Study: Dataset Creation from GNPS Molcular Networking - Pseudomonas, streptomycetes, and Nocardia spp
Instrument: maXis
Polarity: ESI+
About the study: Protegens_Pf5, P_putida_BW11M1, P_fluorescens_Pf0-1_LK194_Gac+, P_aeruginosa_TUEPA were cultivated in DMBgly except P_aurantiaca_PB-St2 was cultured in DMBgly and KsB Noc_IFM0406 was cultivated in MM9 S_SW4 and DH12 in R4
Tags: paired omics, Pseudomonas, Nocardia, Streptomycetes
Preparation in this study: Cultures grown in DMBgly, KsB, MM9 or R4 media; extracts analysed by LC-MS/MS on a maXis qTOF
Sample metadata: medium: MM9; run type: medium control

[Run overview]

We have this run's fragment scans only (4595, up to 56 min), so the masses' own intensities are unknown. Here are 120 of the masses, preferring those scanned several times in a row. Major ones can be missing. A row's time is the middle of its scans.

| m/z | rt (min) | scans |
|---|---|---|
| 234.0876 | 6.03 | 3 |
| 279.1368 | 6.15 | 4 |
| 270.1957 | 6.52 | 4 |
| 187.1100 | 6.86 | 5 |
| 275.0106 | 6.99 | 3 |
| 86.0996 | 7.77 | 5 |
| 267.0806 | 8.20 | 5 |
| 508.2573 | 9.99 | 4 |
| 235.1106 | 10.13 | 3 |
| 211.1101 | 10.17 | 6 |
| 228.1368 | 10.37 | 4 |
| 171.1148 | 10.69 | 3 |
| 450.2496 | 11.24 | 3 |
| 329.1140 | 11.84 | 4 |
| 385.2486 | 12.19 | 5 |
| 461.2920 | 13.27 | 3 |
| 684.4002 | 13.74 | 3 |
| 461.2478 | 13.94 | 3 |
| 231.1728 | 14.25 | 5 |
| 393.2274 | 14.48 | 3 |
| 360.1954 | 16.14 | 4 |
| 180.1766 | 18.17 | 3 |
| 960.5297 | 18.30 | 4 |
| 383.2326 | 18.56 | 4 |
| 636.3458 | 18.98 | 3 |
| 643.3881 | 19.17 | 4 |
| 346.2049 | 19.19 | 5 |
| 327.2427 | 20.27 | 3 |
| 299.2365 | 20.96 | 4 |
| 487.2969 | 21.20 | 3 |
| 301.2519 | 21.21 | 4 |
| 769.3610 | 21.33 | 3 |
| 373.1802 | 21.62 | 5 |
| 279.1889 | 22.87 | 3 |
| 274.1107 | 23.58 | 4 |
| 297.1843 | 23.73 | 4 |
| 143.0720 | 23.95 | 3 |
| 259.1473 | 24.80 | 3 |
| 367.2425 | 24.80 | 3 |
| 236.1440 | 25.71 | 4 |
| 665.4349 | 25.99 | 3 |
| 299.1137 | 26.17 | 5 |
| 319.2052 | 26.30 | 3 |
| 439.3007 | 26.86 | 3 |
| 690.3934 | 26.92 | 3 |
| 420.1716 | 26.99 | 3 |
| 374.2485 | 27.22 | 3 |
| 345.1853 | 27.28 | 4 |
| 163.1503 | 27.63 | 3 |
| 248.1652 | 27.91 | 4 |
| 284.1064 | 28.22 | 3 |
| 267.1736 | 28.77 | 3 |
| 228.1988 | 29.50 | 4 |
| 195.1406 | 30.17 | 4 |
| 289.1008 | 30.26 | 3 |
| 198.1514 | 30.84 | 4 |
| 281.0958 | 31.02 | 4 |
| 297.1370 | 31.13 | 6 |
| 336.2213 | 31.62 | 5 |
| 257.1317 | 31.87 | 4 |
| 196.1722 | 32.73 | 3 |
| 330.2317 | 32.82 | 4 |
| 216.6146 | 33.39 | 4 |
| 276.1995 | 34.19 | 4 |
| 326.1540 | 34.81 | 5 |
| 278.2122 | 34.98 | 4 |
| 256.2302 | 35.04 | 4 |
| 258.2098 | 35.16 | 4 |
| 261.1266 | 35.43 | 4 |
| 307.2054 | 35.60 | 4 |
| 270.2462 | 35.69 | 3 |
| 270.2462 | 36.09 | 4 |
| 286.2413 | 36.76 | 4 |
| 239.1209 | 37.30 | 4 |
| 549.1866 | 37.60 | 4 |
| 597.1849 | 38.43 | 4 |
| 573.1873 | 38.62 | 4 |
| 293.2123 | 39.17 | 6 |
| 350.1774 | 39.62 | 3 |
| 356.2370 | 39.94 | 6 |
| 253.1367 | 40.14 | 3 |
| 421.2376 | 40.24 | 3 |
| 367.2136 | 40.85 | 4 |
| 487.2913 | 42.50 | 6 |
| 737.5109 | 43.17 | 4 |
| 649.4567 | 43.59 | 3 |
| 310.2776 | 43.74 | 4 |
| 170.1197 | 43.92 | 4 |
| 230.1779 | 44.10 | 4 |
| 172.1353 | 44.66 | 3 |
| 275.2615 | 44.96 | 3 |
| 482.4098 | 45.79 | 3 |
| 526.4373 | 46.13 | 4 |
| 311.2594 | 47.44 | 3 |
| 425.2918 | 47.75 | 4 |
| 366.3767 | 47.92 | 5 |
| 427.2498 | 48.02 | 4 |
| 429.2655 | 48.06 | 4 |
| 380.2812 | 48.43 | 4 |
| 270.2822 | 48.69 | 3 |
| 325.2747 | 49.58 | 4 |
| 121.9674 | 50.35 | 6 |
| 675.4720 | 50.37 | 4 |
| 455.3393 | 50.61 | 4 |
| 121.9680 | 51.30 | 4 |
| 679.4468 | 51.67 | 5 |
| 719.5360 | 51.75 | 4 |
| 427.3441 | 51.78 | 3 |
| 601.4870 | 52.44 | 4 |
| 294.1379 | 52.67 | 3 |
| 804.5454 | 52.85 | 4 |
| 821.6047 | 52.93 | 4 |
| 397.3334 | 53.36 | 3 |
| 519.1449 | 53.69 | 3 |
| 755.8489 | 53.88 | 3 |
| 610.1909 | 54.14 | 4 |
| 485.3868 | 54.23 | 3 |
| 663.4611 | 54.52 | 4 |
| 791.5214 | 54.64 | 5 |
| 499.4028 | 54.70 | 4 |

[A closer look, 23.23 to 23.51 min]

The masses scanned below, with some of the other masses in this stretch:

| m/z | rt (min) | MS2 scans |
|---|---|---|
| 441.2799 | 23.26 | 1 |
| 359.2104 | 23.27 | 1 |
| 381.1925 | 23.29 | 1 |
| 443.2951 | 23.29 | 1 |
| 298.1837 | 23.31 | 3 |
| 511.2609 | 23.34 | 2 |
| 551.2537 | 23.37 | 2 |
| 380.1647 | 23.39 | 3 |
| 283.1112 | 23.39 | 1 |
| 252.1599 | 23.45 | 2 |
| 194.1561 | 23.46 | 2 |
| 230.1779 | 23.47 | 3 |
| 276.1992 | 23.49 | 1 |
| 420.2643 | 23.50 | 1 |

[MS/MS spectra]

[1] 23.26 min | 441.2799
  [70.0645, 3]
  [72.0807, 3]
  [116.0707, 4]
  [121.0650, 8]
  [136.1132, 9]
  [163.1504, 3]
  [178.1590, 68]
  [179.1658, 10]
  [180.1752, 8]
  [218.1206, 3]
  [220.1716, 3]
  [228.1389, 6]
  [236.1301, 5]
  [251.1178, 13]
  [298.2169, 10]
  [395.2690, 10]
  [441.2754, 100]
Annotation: Tentative composition C26H37N2O4+.
Peaks: 70.0645 C4H8N+; 72.0807 C4H10N+; 116.0707 C5H10NO2+; 121.0650 C8H9O+; 136.1132 C9H14N+; 178.1590 C12H20N+; 180.1752 C12H22N+; 228.1389 C15H18NO+; 251.1178 C16H15N2O+ (loss of C10H22O3); 298.2169 C20H28NO+ (loss of C6H9NO3); 395.2690 C25H35N2O2+ (loss of CH2O2); 441.2754 C26H37N2O4+ (precursor)

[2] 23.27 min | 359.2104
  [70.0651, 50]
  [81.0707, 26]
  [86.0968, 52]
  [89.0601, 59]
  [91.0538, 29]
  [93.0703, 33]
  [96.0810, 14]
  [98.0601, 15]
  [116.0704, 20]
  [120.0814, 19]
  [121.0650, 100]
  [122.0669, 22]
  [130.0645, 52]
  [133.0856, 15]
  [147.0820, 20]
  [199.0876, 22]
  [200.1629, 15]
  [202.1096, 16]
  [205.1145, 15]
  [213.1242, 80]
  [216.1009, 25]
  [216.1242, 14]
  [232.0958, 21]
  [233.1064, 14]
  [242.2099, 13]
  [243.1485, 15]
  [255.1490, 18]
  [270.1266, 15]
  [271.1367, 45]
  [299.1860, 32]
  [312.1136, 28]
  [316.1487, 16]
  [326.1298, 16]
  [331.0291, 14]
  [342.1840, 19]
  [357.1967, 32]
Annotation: Mass differences fit C2H4O2 to 299.1860. Fragments with one fitting formula: 121.0650 C8H9O+, 120.0814 C8H10N+, 116.0704 C5H10NO2+, 98.0601 C5H8NO+, 96.0810 C6H10N+, 93.0703 C7H9+, 91.0538 C7H7+, 89.0601 C4H9O2+, 86.0968 C5H12N+, 70.0651 C4H8N+.

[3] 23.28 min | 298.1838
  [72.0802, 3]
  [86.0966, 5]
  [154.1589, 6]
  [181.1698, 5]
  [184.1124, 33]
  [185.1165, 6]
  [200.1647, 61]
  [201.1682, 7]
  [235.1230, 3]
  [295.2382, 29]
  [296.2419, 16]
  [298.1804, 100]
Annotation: Fragments with one fitting formula: 154.1589 C10H20N+, 86.0966 C5H12N+.

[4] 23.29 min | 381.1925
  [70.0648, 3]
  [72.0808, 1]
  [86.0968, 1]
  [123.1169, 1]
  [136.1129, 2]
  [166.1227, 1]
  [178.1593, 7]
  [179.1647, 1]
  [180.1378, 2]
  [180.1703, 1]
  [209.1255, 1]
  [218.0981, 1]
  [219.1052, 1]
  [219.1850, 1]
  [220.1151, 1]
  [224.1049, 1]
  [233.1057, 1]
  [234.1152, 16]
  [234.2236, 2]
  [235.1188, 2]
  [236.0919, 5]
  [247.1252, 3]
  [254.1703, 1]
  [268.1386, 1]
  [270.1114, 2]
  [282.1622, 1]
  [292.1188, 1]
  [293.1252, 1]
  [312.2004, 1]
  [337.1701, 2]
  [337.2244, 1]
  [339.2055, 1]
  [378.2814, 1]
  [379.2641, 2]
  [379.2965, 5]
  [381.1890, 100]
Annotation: Fragments with one fitting formula: 166.1227 C10H16NO+, 123.1169 C9H15+, 86.0968 C5H12N+, 72.0808 C4H10N+, 70.0648 C4H8N+.

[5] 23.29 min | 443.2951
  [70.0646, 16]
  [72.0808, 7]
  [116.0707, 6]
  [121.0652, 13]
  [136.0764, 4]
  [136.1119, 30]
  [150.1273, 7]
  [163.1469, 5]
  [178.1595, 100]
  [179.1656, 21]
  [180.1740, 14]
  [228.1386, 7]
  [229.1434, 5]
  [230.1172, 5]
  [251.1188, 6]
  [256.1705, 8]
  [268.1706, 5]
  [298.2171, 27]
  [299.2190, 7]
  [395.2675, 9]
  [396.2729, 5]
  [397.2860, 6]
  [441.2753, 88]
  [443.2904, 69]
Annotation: C26H39N2O4+; most likely C26H38N2O4 as [M+H]+. No structure assigned.
Peaks: 70.0646 C4H8N+; 72.0808 C4H10N+; 116.0707 C5H10NO2+; 121.0652 C8H9O+; 136.0764 C8H10NO+; 136.1119 C9H14N+; 150.1273 C10H16N+; 178.1595 C12H20N+; 180.1740 C12H22N+; 228.1386 C15H18NO+; 229.1434 C12H21O4+; 230.1172 C14H16NO2+; 256.1705 C17H22NO+ (loss of C9H17NO3); 268.1706 C18H22NO+ (loss of C8H17NO3); 298.2171 C20H28NO+ (loss of C6H11NO3); 397.2860 C25H37N2O2+ (loss of CH2O2); 443.2904 C26H39N2O4+ (precursor)

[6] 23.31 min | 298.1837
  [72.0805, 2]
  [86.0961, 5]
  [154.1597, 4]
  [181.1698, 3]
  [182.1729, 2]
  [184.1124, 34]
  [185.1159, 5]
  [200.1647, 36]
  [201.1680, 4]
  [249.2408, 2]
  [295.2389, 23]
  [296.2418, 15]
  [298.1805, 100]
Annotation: Fragments with one fitting formula: 154.1597 C10H20N+, 86.0961 C5H12N+.

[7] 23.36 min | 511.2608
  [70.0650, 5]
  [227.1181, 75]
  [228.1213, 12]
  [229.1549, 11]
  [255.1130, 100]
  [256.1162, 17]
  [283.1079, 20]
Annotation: C27H35N4O6+; most likely C27H34N4O6 as [M+H]+. No structure assigned.
Peaks: 70.0650 C4H8N+; 227.1181 C14H15N2O+; 229.1549 C11H21N2O3+; 255.1130 C15H15N2O2+; 283.1079 C16H15N2O3+

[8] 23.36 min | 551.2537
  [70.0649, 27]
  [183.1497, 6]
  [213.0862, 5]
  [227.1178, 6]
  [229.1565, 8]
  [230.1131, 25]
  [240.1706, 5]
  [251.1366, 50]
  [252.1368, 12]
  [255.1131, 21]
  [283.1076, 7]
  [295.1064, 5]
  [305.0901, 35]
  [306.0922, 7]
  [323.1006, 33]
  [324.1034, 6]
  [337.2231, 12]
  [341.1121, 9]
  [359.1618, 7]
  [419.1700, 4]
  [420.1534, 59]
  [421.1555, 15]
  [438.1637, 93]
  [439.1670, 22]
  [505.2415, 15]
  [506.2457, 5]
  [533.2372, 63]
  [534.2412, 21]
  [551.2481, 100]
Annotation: Mass differences fit H2O to 533.2372. Fragments with one fitting formula: 70.0649 C4H8N+.

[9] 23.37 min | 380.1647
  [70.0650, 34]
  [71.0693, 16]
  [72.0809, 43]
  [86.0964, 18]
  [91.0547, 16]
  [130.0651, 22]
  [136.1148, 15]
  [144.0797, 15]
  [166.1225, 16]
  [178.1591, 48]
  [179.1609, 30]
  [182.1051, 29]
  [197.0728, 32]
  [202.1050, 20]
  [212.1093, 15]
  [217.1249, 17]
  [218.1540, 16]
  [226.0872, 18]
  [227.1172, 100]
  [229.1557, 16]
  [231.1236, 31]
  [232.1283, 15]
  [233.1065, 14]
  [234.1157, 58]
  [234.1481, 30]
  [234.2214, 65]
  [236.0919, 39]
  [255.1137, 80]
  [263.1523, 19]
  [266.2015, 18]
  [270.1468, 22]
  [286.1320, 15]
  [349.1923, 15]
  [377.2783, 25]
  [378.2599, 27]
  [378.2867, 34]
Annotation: Fragments with one fitting formula: 130.0651 C9H8N+, 91.0547 C7H7+, 86.0964 C5H12N+, 72.0809 C4H10N+, 70.0650 C4H8N+.

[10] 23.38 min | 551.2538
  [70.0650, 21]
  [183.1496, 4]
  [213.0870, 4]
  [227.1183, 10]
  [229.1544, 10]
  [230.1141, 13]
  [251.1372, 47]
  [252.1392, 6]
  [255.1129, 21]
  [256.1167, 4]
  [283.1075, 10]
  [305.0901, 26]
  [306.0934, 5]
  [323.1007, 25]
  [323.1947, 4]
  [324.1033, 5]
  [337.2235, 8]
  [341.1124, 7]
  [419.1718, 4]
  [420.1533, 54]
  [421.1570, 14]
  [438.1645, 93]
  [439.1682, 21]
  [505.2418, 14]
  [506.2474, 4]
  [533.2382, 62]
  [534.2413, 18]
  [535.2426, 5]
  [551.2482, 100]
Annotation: Mass differences fit H2O to 533.2382. Fragments with one fitting formula: 70.0650 C4H8N+.

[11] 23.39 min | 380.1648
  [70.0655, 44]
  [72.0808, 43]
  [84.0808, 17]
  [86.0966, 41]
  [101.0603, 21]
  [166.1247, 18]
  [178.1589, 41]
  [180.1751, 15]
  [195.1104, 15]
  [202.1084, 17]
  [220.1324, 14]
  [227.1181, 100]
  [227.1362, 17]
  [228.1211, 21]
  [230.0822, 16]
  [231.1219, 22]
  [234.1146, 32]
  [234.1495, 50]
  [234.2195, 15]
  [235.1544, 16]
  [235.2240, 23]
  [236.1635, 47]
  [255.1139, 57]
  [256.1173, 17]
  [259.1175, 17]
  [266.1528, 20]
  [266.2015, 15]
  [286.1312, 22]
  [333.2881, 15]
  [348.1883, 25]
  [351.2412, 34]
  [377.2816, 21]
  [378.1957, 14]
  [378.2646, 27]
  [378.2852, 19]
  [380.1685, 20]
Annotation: Fragments with one fitting formula: 101.0603 C5H9O2+, 86.0966 C5H12N+, 84.0808 C5H10N+, 72.0808 C4H10N+, 70.0655 C4H8N+. Candidate ion formulas, none certain: C21H22N3O4+ 0.15.

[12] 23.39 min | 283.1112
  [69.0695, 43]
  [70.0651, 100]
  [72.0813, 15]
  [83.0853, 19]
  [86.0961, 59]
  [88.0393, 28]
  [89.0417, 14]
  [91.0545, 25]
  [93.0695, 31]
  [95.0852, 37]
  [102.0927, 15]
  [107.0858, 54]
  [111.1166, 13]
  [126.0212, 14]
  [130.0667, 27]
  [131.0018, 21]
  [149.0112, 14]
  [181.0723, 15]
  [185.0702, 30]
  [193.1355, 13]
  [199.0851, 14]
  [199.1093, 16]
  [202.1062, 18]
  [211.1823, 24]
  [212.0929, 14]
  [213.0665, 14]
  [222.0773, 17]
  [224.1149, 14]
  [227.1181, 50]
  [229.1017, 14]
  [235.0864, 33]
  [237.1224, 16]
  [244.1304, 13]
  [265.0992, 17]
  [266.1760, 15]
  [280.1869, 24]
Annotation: Mass differences fit H2O to 265.0992. Fragments with one fitting formula: 111.1166 C8H15+, 107.0858 C8H11+, 95.0852 C7H11+, 93.0695 C7H9+, 91.0545 C7H7+, 88.0393 C3H6NO2+, 86.0961 C5H12N+, 83.0853 C6H11+, 72.0813 C4H10N+, 70.0651 C4H8N+, 69.0695 C5H9+. Candidate ion formulas, none certain: C16H15N2O3+ 0.35.

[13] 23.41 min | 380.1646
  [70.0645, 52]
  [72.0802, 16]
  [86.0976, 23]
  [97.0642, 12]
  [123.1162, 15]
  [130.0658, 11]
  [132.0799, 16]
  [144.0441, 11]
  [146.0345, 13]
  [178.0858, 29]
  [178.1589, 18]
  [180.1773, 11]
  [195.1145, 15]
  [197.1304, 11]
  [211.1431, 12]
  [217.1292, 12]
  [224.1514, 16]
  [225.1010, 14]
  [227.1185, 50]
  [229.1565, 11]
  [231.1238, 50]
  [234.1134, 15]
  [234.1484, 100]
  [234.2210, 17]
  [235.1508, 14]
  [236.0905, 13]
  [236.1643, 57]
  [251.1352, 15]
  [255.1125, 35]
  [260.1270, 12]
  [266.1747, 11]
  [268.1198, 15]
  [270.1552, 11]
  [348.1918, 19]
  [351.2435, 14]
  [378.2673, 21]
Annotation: Fragments with one fitting formula: 146.0345 C7H4N3O+, 130.0658 C9H8N+, 72.0802 C4H10N+.

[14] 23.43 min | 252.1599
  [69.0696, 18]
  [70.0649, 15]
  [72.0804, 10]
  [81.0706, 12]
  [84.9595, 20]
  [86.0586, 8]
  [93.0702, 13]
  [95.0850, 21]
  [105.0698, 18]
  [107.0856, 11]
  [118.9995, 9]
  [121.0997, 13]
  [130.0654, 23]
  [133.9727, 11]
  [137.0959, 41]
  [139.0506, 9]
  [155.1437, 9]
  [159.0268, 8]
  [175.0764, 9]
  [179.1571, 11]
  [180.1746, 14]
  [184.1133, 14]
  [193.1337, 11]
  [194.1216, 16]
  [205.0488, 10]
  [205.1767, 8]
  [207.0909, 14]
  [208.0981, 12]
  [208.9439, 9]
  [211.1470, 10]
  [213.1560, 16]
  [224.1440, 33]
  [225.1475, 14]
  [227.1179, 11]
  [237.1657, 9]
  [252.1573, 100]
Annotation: Composition C12H23NNaO3+; not identified further. Another ion of the same compound would help confirm this.

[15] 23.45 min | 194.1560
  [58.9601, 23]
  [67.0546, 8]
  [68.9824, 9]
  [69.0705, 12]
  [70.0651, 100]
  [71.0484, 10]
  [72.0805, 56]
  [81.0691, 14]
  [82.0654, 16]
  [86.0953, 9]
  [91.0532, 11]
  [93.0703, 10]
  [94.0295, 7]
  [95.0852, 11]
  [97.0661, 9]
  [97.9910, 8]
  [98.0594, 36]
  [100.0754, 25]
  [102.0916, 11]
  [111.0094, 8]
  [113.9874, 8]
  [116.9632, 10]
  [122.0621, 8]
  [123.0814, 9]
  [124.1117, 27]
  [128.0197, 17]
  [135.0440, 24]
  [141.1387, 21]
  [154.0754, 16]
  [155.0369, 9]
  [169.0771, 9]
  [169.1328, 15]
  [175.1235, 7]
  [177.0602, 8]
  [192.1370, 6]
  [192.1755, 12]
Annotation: Composition C12H20NO+; not identified further.
Peaks: 67.0546 C5H7+ (loss of C7H13NO); 69.0705 C5H9+ (loss of C7H11NO); 70.0651 C4H8N+ (loss of C8H12O); 71.0484 C4H7O+ (loss of C8H13N); 72.0805 C4H10N+ (loss of C8H10O); 81.0691 C6H9+ (loss of C6H11NO); 82.0654 C5H8N+ (loss of C7H12O); 93.0703 C7H9+ (loss of C5H11NO); 94.0295 C5H4NO+ (loss of C7H16); 95.0852 C7H11+ (loss of C5H9NO); 98.0594 C5H8NO+ (loss of C7H12); 100.0754 C5H10NO+ (loss of C7H10); 102.0916 C5H12NO+ (loss of C7H8); 123.0814 C8H11O+ (loss of C4H9N); 124.1117 C8H14N+ (loss of C4H6O)

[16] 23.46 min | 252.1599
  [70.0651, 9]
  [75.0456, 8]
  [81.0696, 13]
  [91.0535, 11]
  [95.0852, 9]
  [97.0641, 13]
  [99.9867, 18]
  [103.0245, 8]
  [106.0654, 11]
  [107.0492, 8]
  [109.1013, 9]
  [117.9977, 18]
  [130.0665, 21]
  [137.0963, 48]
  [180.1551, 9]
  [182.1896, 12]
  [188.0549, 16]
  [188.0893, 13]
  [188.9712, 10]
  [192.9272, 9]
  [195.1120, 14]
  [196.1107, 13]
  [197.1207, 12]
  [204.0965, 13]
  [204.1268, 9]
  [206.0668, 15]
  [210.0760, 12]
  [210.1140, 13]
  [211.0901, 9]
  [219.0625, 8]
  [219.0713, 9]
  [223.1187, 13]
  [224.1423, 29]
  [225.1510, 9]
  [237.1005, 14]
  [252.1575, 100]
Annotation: Composition C12H23NNaO3+; not identified further. Another ion of the same compound would help confirm this.

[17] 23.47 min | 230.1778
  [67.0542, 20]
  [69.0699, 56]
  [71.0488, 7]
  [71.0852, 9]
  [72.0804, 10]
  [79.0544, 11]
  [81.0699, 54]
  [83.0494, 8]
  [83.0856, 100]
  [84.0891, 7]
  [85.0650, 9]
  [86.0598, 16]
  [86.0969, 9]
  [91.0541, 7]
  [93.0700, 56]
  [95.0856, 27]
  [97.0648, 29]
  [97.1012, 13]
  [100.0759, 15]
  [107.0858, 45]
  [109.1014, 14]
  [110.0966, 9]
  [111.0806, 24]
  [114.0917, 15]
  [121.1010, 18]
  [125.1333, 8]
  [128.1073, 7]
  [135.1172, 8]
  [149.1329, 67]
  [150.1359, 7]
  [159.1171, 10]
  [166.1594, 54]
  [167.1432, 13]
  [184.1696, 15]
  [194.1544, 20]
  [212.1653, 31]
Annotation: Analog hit: Dodecanedioic acid | O=C(O)CCCCCCCCCCC(=O)O | [M+H]+ | delta -0.9840 | +HN -O. Likely C12H23NO3, observed as [M+H]+. Reads as O replaced by NH (such as acid to amide). Treat the relationship as a lead only.
Peaks: 67.0542 C5H7+ (loss of C7H17NO3); 69.0699 C5H9+ (loss of C7H15NO3); 71.0488 C4H7O+ (loss of C8H17NO2); 71.0852 C5H11+ (loss of C7H13NO3); 79.0544 C6H7+; 81.0699 C6H9+ (loss of C6H15NO3); 83.0494 C5H7O+ (loss of C7H17NO2); 83.0856 C6H11+ (loss of C6H13NO3); 85.0650 C5H9O+ (loss of C7H15NO2); 91.0541 C7H7+; 93.0700 C7H9+; 95.0856 C7H11+ (loss of C5H13NO3); 97.0648 C6H9O+ (loss of C6H15NO2); 97.1012 C7H13+ (loss of C5H11NO3); 100.0759 C5H10NO+ (loss of C7H14O2); 107.0858 C8H11+; 109.1014 C8H13+ (loss of C4H11NO3); 110.0966 C7H12N+ (loss of C5H12O3); 111.0806 C7H11O+ (loss of C5H13NO2); 114.0917 C6H12NO+ (loss of C6H12O2); 121.1010 C9H13+; 125.1333 C9H17+ (loss of C3H7NO3); 128.1073 C7H14NO+ (loss of C5H10O2); 135.1172 C10H15+; 149.1329 C11H17+; 159.1171 C12H15+; 166.1594 C11H20N+ (loss of CH2O2 + H2O); 167.1432 C11H19O+ (loss of CH5NO2); 184.1696 C11H22NO+ (loss of CH2O2); 194.1544 C12H20NO+ (loss of 2 H2O); 212.1653 C12H22NO2+ (loss of H2O)

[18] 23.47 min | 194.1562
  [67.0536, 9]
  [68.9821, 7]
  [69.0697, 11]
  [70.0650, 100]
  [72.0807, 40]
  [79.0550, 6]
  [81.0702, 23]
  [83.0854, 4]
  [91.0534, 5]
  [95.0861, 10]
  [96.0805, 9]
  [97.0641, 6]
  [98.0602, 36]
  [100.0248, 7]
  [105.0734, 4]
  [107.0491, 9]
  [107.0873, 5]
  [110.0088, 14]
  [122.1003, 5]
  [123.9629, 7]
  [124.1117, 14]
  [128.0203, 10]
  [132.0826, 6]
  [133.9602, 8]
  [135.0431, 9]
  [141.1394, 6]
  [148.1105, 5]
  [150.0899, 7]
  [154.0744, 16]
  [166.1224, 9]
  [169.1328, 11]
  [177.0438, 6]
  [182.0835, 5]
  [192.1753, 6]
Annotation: Tentative composition C12H20NO+.
Peaks: 67.0536 C5H7+ (loss of C7H13NO); 69.0697 C5H9+ (loss of C7H11NO); 70.0650 C4H8N+ (loss of C8H12O); 72.0807 C4H10N+ (loss of C8H10O); 79.0550 C6H7+ (loss of C6H13NO); 81.0702 C6H9+ (loss of C6H11NO); 83.0854 C6H11+ (loss of C6H9NO); 91.0534 C7H7+ (loss of C5H13NO); 95.0861 C7H11+ (loss of C5H9NO); 96.0805 C6H10N+ (loss of C6H10O); 97.0641 C6H9O+ (loss of C6H11N); 98.0602 C5H8NO+ (loss of C7H12); 107.0491 C7H7O+ (loss of C5H13N); 124.1117 C8H14N+ (loss of C4H6O); 166.1224 C10H16NO+ (loss of C2H4)

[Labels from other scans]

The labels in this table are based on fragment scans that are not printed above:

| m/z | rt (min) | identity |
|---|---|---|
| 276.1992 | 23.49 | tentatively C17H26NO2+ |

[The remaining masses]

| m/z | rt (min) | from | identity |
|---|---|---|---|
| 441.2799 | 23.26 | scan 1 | tentatively C26H37N2O4+ |
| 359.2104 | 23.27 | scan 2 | not assigned |
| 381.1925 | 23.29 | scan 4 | not assigned |
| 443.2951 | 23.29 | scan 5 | probably C26H38N2O4 [M+H]+ |
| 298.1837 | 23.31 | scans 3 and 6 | not assigned |
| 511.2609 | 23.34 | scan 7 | probably C27H34N4O6 [M+H]+ |
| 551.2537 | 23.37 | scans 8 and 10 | not assigned |
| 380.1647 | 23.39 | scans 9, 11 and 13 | not assigned |
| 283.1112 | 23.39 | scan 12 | not assigned |
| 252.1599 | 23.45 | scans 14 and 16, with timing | probably [M+Na]+ of the molecule that gives 230.1779 (C12H23NO3) |
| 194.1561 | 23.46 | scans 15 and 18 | C12H20NO+ |
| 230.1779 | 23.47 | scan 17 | probably C12H23NO3 [M+H]+ |
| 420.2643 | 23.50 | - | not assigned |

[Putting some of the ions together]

- At 23.47 min, 2 masses probably come from one molecule, C12H23NO3: 230.1779 [M+H]+ and 252.1599 [M+Na]+.